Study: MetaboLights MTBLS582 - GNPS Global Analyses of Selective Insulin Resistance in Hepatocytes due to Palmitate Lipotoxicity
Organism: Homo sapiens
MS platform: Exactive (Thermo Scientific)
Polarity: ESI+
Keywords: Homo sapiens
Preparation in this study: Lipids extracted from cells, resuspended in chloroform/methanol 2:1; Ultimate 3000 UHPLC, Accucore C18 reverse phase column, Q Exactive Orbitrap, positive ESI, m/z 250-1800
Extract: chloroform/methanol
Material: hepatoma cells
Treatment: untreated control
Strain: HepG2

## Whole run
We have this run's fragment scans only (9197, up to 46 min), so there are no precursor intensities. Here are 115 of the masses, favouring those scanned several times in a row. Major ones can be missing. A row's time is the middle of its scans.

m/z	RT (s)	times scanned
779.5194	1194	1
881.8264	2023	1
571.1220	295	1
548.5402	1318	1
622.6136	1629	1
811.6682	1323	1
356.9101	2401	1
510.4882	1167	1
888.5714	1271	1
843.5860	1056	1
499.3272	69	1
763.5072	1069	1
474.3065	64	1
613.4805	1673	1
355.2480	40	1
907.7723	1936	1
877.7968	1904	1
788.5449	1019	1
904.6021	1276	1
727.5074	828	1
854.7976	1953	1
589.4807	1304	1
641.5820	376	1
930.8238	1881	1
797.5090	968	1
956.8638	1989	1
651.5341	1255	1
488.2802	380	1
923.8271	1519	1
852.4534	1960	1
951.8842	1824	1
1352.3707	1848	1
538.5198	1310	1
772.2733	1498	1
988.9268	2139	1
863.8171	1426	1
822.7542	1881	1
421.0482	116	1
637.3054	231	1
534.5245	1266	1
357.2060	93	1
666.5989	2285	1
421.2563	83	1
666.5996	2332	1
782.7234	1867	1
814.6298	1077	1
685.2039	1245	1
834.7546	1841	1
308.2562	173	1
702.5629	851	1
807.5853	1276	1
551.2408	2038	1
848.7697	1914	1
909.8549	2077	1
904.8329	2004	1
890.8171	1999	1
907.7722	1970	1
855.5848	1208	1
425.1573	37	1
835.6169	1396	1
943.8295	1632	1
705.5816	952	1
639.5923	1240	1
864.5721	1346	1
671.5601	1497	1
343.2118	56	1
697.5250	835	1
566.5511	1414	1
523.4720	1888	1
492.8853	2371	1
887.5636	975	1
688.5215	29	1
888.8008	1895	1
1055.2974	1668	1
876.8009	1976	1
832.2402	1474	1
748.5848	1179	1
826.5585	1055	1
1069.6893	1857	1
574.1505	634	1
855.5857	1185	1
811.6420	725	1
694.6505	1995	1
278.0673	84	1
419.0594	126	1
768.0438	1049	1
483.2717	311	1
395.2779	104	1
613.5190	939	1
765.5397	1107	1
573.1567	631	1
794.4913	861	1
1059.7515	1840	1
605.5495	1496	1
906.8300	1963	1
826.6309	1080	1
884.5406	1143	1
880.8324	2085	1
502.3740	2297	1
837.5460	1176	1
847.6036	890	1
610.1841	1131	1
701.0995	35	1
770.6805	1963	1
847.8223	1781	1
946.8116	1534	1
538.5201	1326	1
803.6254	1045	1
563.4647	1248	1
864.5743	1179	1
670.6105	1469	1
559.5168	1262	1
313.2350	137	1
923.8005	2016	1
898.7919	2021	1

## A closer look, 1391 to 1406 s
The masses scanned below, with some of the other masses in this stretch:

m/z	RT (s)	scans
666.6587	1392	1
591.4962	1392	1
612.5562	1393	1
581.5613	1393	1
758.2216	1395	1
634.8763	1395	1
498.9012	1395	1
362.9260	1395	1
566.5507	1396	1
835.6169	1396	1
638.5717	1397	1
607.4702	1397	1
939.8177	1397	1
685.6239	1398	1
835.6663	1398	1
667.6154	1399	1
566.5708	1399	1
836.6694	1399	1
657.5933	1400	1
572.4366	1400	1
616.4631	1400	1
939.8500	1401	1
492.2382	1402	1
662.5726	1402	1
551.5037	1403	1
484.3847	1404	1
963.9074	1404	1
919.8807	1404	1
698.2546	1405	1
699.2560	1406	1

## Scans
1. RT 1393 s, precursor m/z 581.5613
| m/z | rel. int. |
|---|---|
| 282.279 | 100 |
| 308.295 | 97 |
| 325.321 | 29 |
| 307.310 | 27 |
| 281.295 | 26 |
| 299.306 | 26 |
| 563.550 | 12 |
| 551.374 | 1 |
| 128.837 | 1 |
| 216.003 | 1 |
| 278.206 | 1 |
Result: Likely formula C36H72N2O3 ([M+H]+, ion C36H73N2O3+).

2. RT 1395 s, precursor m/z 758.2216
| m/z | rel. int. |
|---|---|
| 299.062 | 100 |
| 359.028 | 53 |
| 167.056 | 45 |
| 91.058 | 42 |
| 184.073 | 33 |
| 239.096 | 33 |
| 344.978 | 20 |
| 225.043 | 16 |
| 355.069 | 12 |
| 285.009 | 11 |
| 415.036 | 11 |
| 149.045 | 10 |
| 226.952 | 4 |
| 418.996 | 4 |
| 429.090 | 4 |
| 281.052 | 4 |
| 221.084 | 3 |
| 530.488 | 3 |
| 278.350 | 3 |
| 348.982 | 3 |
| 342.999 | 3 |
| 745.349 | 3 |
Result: Reads as siloxane background ion. (p = 0.95)

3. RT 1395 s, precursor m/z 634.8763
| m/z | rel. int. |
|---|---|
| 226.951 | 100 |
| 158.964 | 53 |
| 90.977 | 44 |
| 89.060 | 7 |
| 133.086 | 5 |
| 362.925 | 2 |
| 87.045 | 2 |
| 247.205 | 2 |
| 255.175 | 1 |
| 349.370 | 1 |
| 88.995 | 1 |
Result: Reads as salt cluster ion. (p = 0.80)

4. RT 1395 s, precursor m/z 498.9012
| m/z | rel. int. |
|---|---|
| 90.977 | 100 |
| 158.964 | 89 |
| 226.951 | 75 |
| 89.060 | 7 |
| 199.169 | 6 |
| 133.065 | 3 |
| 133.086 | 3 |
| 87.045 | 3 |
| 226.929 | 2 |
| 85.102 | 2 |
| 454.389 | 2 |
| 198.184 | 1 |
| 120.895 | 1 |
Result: Reads as salt cluster ion. (p = 0.96)

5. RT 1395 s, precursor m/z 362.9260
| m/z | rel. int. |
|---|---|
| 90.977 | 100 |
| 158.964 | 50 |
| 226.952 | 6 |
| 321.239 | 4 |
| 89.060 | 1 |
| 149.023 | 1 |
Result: Reads as salt cluster ion. (p = 0.94)

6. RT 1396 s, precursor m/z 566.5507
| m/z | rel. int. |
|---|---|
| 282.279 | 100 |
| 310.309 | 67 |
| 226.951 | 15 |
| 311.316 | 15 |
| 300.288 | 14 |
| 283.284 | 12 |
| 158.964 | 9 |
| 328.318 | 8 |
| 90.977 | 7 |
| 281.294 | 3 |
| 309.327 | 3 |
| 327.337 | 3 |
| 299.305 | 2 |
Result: Best ion formula, uncertain: C36H72NO3+. The call may need more than this one scan.

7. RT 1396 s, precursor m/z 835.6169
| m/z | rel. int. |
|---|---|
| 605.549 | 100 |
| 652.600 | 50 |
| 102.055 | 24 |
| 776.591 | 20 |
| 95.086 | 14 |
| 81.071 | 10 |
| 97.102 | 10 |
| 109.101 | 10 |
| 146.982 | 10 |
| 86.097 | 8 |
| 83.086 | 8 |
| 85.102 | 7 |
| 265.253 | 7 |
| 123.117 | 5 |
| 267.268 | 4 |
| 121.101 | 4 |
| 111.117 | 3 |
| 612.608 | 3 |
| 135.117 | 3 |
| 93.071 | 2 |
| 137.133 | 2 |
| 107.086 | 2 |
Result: By mass alone: 123.117 C9H15+, 109.101 C8H13+, 102.055 C4H8NO2+, 97.102 C7H13+, 95.086 C7H11+, 86.097 C5H12N+, 85.102 C6H13+, 83.086 C6H11+, 81.071 C6H9+.

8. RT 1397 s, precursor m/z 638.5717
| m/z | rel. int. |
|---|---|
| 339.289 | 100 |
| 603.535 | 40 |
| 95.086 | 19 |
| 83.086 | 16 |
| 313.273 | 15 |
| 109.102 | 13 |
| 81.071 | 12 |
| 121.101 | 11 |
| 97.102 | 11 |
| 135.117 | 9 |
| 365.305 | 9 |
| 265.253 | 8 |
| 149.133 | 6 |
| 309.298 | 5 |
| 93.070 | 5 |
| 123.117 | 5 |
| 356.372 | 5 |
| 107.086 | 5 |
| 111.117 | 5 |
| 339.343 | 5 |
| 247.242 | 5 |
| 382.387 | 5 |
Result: diacylglycerol; DG 18:1_18:1; C39H72O5; [M+NH4]+.
Peak formulas, by exact mass:
m/z 603.535 C39H71O4+ loss of H2O + NH3
m/z 149.133 C11H17+
m/z 135.117 C10H15+
m/z 123.117 C9H15+
m/z 121.101 C9H13+
m/z 111.117 C8H15+
m/z 109.102 C8H13+
m/z 107.086 C8H11+
m/z 97.102 C7H13+
m/z 95.086 C7H11+
m/z 93.070 C7H9+
m/z 83.086 C6H11+
m/z 81.071 C6H9+

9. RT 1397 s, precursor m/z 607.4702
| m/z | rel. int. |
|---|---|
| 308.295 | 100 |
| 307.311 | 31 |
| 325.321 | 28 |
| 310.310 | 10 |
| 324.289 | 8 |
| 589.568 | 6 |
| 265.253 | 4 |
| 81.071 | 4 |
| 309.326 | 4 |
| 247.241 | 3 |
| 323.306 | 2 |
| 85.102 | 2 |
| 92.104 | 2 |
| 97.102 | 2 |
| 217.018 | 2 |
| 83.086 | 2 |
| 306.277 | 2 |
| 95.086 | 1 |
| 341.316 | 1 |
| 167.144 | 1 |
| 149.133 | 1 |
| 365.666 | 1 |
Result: Best ion formula, uncertain: C35H68KO5+. Another ion of the same compound would help confirm this. Some main peaks are unassigned, so the spectrum may be mixed.

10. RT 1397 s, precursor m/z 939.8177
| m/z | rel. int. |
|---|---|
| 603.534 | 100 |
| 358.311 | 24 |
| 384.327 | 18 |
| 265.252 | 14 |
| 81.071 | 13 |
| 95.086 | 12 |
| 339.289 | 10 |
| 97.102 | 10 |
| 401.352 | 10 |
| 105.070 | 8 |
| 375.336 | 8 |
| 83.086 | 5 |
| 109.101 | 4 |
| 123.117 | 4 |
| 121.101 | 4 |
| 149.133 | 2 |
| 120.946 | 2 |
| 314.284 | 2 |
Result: By mass alone: 105.070 C8H9+, 97.102 C7H13+, 95.086 C7H11+, 83.086 C6H11+, 81.071 C6H9+.

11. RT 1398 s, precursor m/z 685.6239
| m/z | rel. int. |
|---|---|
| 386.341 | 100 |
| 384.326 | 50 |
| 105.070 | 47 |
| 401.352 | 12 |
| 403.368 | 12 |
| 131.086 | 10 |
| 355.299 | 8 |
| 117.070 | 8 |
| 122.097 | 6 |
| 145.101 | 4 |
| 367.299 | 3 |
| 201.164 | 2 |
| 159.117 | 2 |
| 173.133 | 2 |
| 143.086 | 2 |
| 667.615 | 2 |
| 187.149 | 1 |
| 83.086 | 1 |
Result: Best ion formula, uncertain: C44H81N2O3+.

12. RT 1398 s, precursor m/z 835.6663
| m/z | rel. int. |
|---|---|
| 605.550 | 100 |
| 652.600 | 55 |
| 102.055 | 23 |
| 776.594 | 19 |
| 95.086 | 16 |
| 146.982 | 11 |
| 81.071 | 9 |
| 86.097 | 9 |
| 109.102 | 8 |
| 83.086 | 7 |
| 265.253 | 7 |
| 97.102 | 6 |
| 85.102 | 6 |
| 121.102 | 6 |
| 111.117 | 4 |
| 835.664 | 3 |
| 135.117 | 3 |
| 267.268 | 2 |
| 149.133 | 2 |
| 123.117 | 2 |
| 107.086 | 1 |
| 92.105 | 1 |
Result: Composition C47H93N2NaO6P+; not identified further.

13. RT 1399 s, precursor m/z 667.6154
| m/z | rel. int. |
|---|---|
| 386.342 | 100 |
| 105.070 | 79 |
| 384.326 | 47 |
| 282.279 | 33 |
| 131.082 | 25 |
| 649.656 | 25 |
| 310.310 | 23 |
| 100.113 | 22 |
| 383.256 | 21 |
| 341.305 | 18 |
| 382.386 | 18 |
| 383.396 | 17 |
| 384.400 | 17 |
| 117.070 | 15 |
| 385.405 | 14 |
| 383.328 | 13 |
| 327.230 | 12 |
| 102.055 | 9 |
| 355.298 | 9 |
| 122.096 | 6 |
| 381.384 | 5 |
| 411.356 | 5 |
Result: By mass alone: 131.082 C5H11N2O2+, 122.096 C8H12N+, 117.070 C9H9+, 105.070 C8H9+, 102.055 C4H8NO2+, 100.113 C6H14N+.

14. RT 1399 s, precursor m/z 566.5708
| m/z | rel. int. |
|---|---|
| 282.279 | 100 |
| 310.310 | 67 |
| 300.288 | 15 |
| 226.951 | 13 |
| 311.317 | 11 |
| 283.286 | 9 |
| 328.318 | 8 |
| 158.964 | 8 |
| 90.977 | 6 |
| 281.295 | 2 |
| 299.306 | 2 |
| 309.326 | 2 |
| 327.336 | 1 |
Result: Composition C36H73N2O2+; not identified further. What was isolated is the M+1 isotope of that ion.

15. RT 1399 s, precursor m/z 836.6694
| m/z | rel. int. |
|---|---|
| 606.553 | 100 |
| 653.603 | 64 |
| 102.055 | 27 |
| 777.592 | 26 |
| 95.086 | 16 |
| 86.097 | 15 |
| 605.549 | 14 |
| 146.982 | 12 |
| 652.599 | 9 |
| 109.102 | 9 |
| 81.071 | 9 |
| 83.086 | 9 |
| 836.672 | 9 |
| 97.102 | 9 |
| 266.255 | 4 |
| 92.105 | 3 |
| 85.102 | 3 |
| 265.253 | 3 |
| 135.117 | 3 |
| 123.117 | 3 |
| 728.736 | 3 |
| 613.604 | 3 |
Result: Likely the lipid SM 42:2;O2 (C47H93N2O6P, [M+Na]+). What was isolated is the M+1 isotope of that ion. (p = 0.86)

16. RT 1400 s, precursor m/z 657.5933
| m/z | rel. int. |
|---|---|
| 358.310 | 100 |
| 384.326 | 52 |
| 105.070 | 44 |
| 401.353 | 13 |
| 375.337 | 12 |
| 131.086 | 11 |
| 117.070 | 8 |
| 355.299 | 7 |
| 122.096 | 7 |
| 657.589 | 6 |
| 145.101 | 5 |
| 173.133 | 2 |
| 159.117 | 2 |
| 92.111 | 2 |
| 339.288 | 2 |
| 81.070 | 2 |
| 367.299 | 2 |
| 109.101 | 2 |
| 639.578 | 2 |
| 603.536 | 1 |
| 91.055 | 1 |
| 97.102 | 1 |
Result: Best ion formula, uncertain: C42H77N2O3+.

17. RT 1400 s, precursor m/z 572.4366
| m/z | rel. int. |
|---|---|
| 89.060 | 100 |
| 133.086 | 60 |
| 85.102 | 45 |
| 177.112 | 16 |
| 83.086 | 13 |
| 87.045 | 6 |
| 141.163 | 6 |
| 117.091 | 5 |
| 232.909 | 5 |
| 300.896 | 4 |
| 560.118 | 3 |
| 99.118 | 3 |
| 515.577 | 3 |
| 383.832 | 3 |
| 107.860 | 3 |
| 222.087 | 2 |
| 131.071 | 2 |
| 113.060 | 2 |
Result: [M+NH4]+ of C28H58O10; a weak lead is CCCCCCCCCCOCCOCCOCCOCCOCCOCCOCCOCCOCCO or something close to it. (p = 0.52).
Peak formulas, by exact mass:
m/z 177.112 C8H17O4+
m/z 141.163 C10H21+
m/z 133.086 C6H13O3+
m/z 117.091 C6H13O2+
m/z 89.060 C4H9O2+
m/z 87.045 C4H7O2+
m/z 85.102 C6H13+
m/z 83.086 C6H11+
Ranked candidates for C28H58O10 [M+NH4]+:
32% CCCCCCCCCCOCCOCCOCCOCCOCCOCCOCCOCCOCCO
4% CC(C)CCCCCCCOCCOCCOCCOCCOCCOCCOCCOCCOCCO
64% not listed

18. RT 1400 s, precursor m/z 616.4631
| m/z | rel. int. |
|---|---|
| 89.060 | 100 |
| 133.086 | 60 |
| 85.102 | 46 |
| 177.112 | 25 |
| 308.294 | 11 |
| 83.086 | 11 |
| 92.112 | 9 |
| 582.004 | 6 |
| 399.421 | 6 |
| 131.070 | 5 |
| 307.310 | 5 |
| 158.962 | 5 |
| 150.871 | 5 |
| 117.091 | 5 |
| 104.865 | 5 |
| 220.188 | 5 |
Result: [M+NH4]+ of C30H62O11; a weak lead is CCCCCCCCCCOCCOCCOCCOCCOCCOCCOCCOCCOCCOCCO or something close to it. (p = 0.52).
Peak formulas, by exact mass:
m/z 399.421 C26H55O2+
m/z 177.112 C8H17O4+
m/z 133.086 C6H13O3+
m/z 131.070 C6H11O3+
m/z 117.091 C6H13O2+
m/z 89.060 C4H9O2+
m/z 85.102 C6H13+
m/z 83.086 C6H11+
Ranked candidates for C30H62O11 [M+NH4]+:
36% CCCCCCCCCCOCCOCCOCCOCCOCCOCCOCCOCCOCCOCCO
64% not listed

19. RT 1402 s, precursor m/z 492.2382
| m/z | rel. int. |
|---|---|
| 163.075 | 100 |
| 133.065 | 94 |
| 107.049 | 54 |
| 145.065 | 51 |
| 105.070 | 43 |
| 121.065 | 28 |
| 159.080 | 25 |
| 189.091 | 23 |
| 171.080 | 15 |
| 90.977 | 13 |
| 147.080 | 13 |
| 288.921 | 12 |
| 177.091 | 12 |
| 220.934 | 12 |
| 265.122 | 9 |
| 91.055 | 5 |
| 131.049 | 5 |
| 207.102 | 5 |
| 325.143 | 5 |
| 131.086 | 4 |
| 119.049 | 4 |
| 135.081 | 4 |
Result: Likely formula C29H30O6 ([M+NH4]+, ion C29H34NO6+). (p = 0.99).
Peak formulas, by exact mass:
m/z 207.102 C12H15O3+
m/z 177.091 C11H13O2+
m/z 163.075 C10H11O2+
m/z 159.080 C11H11O+
m/z 147.080 C10H11O+
m/z 145.065 C10H9O+
m/z 133.065 C9H9O+
m/z 131.086 C10H11+
m/z 131.049 C9H7O+
m/z 121.065 C8H9O+
m/z 119.049 C8H7O+
m/z 107.049 C7H7O+
m/z 105.070 C8H9+
m/z 91.055 C7H7+
Ranked candidates for C29H30O6 [M+NH4]+:
9% c1ccc(OCC2CO2)c(Cc2cccc(Cc3ccccc3OCC3CO3)c2OCC2CO2)c1
6% CC(c1ccc(OCC2CO2)cc1)(c1ccc(OCC2CO2)cc1)c1ccc(OCC2CO2)cc1
4% c1cc(OCC2CO2)ccc1Cc1ccc(Cc2ccc(OCC3CO3)cc2)c(OCC2CO2)c1
81% not listed

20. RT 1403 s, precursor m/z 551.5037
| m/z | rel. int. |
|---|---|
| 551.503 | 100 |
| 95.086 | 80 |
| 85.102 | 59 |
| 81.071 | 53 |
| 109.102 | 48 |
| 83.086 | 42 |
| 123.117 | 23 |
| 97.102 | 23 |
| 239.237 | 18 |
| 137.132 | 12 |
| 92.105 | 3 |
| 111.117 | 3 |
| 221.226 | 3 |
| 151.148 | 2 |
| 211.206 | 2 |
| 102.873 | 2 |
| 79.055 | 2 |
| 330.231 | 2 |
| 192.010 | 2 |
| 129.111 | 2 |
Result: Best ion formula, uncertain: C35H67O4+. (p = 0.70).
Peak formulas, by exact mass:
m/z 551.503 precursor
m/z 239.237 C16H31O+
m/z 137.132 C10H17+
m/z 123.117 C9H15+
m/z 109.102 C8H13+
m/z 97.102 C7H13+
m/z 95.086 C7H11+
m/z 85.102 C6H13+
m/z 83.086 C6H11+
m/z 81.071 C6H9+

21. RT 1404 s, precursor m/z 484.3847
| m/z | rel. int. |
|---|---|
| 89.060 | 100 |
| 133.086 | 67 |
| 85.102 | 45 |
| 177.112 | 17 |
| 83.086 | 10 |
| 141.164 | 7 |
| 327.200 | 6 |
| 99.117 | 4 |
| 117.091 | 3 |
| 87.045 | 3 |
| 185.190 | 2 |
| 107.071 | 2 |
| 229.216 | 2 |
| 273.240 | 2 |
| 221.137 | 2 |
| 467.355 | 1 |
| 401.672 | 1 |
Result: [M+NH4]+ of C24H50O8; a weak lead is CCCCCCCCCCOCCOCCOCCOCCOCCOCCOCCO or something close to it. (p = 0.54). Class: Organooxygen compounds.
Peak formulas, by exact mass:
m/z 177.112 C8H17O4+
m/z 141.164 C10H21+
m/z 133.086 C6H13O3+
m/z 99.117 C7H15+
m/z 89.060 C4H9O2+
m/z 85.102 C6H13+
m/z 83.086 C6H11+

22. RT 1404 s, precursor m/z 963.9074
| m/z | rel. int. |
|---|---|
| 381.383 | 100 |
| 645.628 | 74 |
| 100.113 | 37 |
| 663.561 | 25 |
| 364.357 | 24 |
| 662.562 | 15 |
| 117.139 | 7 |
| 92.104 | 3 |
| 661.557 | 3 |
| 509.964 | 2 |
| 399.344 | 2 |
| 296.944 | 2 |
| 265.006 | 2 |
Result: By mass alone: 117.139 C6H17N2+, 100.113 C6H14N+.

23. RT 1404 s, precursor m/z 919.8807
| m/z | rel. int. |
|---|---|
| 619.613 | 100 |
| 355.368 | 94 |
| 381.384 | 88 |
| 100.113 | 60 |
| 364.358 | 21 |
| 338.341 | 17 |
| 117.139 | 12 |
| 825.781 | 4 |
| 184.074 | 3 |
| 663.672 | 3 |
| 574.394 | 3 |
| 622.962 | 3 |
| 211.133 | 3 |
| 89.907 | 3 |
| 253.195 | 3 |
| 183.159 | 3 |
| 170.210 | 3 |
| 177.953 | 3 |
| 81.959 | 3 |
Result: By mass alone: 117.139 C6H17N2+, 100.113 C6H14N+.

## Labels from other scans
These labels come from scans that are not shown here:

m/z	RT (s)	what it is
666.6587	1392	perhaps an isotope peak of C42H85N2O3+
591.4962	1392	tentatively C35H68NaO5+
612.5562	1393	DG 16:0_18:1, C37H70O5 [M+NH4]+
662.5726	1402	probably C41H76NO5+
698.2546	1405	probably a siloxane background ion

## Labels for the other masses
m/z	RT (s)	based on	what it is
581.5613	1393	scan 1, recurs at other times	probably C36H72N2O3 [M+H]+ (perhaps background, or a peak's tail)
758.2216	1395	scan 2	probably a siloxane background ion
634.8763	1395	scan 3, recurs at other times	probably a salt cluster ion (perhaps background, or a peak's tail)
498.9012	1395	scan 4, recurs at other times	probably a salt cluster ion (perhaps background, or a peak's tail)
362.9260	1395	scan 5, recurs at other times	probably a salt cluster ion (perhaps background, or a peak's tail)
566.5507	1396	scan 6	tentatively C36H72NO3+
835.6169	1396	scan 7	unassigned
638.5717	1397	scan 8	DG 18:1_18:1, C39H72O5 [M+NH4]+
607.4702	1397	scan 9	tentatively C35H68KO5+ (the spectrum may be mixed)
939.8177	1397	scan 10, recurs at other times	unassigned (perhaps background, or a peak's tail)
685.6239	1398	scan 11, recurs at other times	tentatively C44H81N2O3+ (perhaps background, or a peak's tail)
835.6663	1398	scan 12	probably C47H93N2NaO6P+
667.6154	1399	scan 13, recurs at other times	unassigned (perhaps background, or a peak's tail)
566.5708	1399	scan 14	perhaps an isotope peak of C36H73N2O2+
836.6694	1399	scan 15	perhaps an isotope peak of C47H93N2NaO6P+
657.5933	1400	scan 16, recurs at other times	tentatively C42H77N2O3+ (perhaps background, or a peak's tail)
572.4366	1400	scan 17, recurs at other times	tentatively CCCCCCCCCCOCCOCCOCCOCCOCCOCCOCCOCCOCCO or an isomer, C28H58O10 [M+NH4]+, usually a lab contaminant (perhaps background, or a peak's tail)
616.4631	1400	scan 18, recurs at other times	tentatively CCCCCCCCCCOCCOCCOCCOCCOCCOCCOCCOCCOCCOCCO or an isomer, C30H62O11 [M+NH4]+, usually a lab contaminant (perhaps background, or a peak's tail)
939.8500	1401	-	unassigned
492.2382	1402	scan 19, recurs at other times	probably C29H30O6 [M+NH4]+ (perhaps background, or a peak's tail)
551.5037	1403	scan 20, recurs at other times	tentatively C35H67O4+ (perhaps background, or a peak's tail)
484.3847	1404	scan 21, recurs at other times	tentatively CCCCCCCCCCOCCOCCOCCOCCOCCOCCOCCO or an isomer, C24H50O8 [M+NH4]+, usually a lab contaminant (perhaps background, or a peak's tail)
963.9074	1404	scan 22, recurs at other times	unassigned (perhaps background, or a peak's tail)
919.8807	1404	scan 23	unassigned
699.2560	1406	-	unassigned